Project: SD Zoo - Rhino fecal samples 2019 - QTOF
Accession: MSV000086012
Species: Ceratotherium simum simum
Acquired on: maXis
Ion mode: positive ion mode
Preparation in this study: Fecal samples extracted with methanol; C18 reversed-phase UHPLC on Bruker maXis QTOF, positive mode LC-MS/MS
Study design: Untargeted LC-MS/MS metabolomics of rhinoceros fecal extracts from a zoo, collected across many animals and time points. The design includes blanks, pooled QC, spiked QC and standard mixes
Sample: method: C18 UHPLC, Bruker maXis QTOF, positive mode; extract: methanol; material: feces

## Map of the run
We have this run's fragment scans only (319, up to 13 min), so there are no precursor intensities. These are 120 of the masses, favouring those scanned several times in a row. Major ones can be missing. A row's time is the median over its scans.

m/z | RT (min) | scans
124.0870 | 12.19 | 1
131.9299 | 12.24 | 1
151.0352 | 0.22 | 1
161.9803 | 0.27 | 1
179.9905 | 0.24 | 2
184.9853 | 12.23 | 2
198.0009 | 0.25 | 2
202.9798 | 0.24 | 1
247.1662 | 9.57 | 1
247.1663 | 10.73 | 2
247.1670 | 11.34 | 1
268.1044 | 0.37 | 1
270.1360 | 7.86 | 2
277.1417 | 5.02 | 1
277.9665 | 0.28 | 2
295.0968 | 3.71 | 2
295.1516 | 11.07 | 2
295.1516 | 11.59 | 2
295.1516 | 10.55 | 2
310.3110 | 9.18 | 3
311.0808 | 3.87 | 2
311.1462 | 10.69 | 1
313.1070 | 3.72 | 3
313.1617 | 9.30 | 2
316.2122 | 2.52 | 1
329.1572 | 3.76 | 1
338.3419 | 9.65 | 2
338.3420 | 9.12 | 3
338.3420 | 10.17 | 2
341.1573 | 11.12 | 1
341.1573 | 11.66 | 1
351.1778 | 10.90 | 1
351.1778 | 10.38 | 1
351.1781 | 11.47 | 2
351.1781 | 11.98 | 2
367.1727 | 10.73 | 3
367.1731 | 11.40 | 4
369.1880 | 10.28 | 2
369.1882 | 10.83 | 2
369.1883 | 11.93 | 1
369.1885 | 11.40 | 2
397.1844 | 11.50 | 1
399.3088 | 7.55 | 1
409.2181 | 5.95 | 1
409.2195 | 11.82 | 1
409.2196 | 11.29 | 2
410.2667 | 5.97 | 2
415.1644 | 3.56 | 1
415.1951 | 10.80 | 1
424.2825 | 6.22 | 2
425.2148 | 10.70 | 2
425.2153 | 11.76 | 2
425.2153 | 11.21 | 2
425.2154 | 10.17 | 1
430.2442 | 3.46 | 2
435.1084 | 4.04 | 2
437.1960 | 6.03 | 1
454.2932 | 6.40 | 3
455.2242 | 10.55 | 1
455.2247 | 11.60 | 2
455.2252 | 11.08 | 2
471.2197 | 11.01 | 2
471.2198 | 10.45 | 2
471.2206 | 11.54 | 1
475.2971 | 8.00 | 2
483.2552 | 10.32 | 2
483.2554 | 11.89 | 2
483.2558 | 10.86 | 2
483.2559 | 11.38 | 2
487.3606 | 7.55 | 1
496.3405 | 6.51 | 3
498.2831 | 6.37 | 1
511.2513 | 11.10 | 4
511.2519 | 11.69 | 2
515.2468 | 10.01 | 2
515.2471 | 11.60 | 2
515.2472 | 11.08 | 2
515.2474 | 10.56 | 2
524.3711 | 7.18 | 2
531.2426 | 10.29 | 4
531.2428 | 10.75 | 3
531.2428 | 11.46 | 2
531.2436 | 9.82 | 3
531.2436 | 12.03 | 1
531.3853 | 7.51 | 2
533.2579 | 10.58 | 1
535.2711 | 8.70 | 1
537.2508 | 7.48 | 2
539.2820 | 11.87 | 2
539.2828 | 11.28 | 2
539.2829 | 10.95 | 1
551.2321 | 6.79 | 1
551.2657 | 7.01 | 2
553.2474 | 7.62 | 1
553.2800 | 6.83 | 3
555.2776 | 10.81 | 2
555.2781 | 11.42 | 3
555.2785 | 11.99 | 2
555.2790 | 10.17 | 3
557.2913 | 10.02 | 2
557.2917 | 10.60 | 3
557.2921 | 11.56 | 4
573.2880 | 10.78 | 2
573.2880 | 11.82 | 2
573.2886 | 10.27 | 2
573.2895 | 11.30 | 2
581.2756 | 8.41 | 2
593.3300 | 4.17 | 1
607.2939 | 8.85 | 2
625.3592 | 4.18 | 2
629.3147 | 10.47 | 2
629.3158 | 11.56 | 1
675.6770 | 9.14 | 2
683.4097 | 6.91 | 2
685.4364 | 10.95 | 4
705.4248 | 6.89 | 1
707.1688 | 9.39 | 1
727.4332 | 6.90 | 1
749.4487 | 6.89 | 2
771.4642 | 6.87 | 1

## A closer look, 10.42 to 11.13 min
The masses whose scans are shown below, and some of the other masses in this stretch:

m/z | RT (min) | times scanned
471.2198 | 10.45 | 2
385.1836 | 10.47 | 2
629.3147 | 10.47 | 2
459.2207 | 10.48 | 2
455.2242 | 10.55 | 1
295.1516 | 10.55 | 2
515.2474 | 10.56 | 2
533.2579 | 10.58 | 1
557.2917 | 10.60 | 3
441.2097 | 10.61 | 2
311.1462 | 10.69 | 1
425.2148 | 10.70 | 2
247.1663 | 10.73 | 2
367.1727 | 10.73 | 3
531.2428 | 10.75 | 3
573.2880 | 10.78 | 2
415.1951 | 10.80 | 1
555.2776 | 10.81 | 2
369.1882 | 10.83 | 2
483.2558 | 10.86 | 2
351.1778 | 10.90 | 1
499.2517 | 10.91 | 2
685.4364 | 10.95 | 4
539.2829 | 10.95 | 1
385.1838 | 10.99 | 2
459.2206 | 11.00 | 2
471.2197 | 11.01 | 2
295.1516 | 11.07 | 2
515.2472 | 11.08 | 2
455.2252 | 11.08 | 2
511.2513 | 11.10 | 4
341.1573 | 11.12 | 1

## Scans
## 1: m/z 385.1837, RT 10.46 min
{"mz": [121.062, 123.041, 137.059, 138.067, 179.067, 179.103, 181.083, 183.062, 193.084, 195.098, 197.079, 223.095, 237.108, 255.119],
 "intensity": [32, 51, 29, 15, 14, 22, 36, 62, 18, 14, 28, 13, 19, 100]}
Best ion formula, uncertain: C17H30NaO8+. Estimated probability 0.60.
Peaks: m/z 179.103 C9H16NaO2+

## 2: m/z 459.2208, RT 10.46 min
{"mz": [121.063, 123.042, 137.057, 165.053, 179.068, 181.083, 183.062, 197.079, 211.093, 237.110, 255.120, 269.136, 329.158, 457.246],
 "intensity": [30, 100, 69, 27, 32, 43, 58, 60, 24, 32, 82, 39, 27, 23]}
Best ion formula, uncertain: C20H36NaO10+. This ion alone may not settle the call. Estimated probability 0.82.
Peaks: m/z 269.136 C12H22NaO5+; m/z 211.093 C9H16NaO4+

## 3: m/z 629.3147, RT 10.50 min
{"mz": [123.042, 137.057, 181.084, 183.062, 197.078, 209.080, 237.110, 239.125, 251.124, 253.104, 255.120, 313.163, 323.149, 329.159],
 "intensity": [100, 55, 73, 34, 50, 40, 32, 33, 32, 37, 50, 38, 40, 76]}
Candidate ion formulas, none certain: C29H50NaO13+, score 0.13.

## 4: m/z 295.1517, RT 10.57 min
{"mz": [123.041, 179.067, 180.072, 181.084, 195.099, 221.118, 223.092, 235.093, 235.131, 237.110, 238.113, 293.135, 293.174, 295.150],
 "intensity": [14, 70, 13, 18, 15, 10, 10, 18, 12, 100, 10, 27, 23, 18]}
Best ion formula, uncertain: C14H24NaO5+. Estimated probability 0.80.
Peaks: m/z 235.093 C11H16NaO4+ loss of C3H8O; m/z 221.118 C13H17O3+
Possible structures for C14H24O5 [M+Na]+ (probability): 1,2-bis[(4S)-2,2-dimethyl-1,3-dioxolan-4-yl]but-3-en-2-ol, C=CC(O)(CC1COC(C)(C)O1)C1COC(C)(C)O1 16%; not listed 84%

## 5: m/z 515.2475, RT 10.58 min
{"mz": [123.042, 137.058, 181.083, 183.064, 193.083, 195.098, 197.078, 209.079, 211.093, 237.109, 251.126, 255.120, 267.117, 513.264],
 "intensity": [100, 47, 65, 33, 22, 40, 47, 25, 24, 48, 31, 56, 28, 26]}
Best ion formula, uncertain: C23H40NaO11+. This scan alone may not settle the call. Estimated probability 0.52.
Peaks: m/z 211.093 C9H16NaO4+

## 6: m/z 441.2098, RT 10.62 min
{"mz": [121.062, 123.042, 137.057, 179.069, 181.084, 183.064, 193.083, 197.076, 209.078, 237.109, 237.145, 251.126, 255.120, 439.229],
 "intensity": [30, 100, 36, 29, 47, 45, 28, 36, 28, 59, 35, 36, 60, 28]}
C20H34NaO9+; most likely C20H34O9 as [M+Na]+. No structure assigned. This scan alone may not settle the call. Estimated probability 0.81.
Peaks: m/z 237.145 C12H22NaO3+

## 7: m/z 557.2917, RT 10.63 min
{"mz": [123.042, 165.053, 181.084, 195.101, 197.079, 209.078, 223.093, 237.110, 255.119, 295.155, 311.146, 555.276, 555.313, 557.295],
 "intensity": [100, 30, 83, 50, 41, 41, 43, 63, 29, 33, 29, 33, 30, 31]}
Candidate ion formulas, none certain: C26H46NaO11+, score 0.10.

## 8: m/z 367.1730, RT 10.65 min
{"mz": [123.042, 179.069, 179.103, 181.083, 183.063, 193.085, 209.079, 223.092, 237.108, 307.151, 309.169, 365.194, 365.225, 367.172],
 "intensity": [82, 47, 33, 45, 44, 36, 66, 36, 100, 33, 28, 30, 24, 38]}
C17H28NaO7+; most likely C17H28O7 as [M+Na]+. No structure assigned. This scan alone may not settle the call. Estimated probability 0.77.
Peaks: m/z 367.172 C17H28NaO7+ (precursor); m/z 307.151 C15H24NaO5+ loss of C2H4O2

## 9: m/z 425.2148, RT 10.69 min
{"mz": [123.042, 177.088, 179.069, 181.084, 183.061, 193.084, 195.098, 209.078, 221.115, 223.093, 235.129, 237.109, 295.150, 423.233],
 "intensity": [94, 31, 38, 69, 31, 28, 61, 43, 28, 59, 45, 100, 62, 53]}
C20H34NaO8+; most likely C20H34O8 as [M+Na]+. No structure assigned. Estimated probability 0.89.
Peaks: m/z 221.115 C11H18NaO3+

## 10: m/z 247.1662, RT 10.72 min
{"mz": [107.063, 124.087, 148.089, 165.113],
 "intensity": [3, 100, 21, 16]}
Best ion formula, uncertain: C12H19N6+. Estimated probability 0.74.
Peaks: m/z 165.113 C8H13N4+ loss of C4H6N2; m/z 124.087 C6H10N3+

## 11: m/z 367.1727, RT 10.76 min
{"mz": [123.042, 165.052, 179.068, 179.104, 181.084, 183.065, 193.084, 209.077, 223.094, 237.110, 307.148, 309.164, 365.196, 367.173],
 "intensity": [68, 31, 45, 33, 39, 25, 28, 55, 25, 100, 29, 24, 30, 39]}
C17H28NaO7+; most likely C17H28O7 as [M+Na]+. No structure assigned. This scan alone may not settle the call. Estimated probability 0.76.
Peaks: m/z 367.173 C17H28NaO7+ (precursor); m/z 179.104 C9H16NaO2+

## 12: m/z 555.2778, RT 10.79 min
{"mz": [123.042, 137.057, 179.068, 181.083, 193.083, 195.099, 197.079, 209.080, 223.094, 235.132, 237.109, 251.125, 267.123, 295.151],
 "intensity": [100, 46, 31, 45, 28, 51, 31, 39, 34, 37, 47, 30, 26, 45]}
Candidate ion formulas, none certain: C26H44NaO11+, score 0.12.

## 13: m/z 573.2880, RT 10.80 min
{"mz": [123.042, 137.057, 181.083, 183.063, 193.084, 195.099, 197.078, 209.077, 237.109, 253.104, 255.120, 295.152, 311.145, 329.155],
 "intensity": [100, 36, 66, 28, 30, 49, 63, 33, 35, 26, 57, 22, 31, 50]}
Candidate ion formulas, none certain: C26H46NaO12+, score 0.13.

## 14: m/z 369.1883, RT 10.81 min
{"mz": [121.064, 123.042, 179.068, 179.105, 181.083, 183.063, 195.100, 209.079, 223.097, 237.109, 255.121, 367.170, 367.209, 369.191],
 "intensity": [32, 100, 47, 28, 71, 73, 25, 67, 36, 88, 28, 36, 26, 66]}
Best ion formula, uncertain: C19H29O7+. This scan alone may not settle the call. Some main peaks are unassigned, so the spectrum may be mixed.

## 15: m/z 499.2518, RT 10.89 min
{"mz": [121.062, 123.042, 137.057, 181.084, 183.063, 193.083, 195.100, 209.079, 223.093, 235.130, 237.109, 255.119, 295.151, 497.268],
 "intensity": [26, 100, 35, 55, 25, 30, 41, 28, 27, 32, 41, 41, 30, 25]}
Candidate ion formulas, none certain: C23H40NaO10+, score 0.13.

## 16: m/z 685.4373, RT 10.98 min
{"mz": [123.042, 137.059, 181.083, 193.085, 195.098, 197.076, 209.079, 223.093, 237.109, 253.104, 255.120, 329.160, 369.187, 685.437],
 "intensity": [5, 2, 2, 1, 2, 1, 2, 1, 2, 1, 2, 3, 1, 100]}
The ion is C42H63NaO4P+. This ion alone may not settle the call.

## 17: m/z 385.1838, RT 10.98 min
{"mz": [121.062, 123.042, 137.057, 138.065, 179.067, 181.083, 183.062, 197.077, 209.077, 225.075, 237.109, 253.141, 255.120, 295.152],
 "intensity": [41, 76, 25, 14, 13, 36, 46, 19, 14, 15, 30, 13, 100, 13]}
Best ion formula, uncertain: C17H30NaO8+. Estimated probability 0.60.
Peaks: m/z 253.141 C12H22NaO4+; m/z 225.075 C9H14NaO5+

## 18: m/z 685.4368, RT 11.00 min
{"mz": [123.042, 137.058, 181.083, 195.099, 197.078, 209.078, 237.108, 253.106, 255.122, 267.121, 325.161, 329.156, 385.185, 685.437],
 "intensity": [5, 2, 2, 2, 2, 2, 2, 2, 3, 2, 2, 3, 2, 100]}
The ion is C42H63NaO4P+. This ion alone may not settle the call.

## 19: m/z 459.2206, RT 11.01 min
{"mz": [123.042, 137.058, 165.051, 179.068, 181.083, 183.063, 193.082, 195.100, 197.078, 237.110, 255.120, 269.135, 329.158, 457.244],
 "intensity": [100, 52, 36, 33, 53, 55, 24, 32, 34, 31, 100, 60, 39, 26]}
Best ion formula, uncertain: C20H36NaO10+. This ion alone may not settle the call. Estimated probability 0.60.
Peaks: m/z 269.135 C12H22NaO5+

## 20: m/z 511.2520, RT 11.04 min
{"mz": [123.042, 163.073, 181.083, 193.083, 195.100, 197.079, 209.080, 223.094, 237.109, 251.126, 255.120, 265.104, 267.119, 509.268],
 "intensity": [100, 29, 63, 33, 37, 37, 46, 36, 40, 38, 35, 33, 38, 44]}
Best ion formula, uncertain: C22H35N6O8+. The call may need more than this one scan. Estimated probability 0.61.
Possible structures for C22H34N6O8 [M+H]+ (probability): CC(NC(=O)C1CCCN1C(=O)CNC(=O)C1CC(O)CN1C(=O)C1CCCN1C(=O)CN)C(=O)O 39%; not listed 61%

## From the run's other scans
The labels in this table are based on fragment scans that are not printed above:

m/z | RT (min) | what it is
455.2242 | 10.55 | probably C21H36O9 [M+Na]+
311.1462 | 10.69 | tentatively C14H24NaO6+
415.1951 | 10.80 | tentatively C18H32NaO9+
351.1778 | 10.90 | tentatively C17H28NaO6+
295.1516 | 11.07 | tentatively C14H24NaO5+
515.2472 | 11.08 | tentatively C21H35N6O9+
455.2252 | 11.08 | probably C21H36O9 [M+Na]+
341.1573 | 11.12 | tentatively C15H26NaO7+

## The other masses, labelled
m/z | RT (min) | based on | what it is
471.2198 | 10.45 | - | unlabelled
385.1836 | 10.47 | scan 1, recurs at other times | tentatively C17H30NaO8+ (perhaps background, or a peak's tail)
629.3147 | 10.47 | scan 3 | unlabelled
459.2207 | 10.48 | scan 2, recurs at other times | tentatively C20H36NaO10+ (perhaps background, or a peak's tail)
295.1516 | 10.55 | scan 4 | tentatively C14H24NaO5+
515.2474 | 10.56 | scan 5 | tentatively C23H40NaO11+
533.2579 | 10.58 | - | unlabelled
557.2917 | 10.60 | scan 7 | unlabelled
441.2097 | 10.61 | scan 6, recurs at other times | probably C20H34O9 [M+Na]+ (perhaps background, or a peak's tail)
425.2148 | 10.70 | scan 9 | probably C20H34O8 [M+Na]+
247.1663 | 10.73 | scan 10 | tentatively C12H19N6+
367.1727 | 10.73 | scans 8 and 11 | probably C17H28O7 [M+Na]+
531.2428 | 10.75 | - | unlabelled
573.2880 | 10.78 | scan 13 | unlabelled
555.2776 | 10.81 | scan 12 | unlabelled
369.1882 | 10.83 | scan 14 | tentatively C19H29O7+ (the spectrum may be mixed)
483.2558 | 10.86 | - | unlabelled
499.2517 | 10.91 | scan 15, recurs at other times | unlabelled (perhaps background, or a peak's tail)
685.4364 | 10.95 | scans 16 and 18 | probably C42H63NaO4P+
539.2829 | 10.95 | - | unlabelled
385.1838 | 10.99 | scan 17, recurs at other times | tentatively C17H30NaO8+ (perhaps background, or a peak's tail)
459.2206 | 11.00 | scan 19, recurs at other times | tentatively C20H36NaO10+ (perhaps background, or a peak's tail)
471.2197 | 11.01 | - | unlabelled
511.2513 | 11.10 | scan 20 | tentatively C22H35N6O8+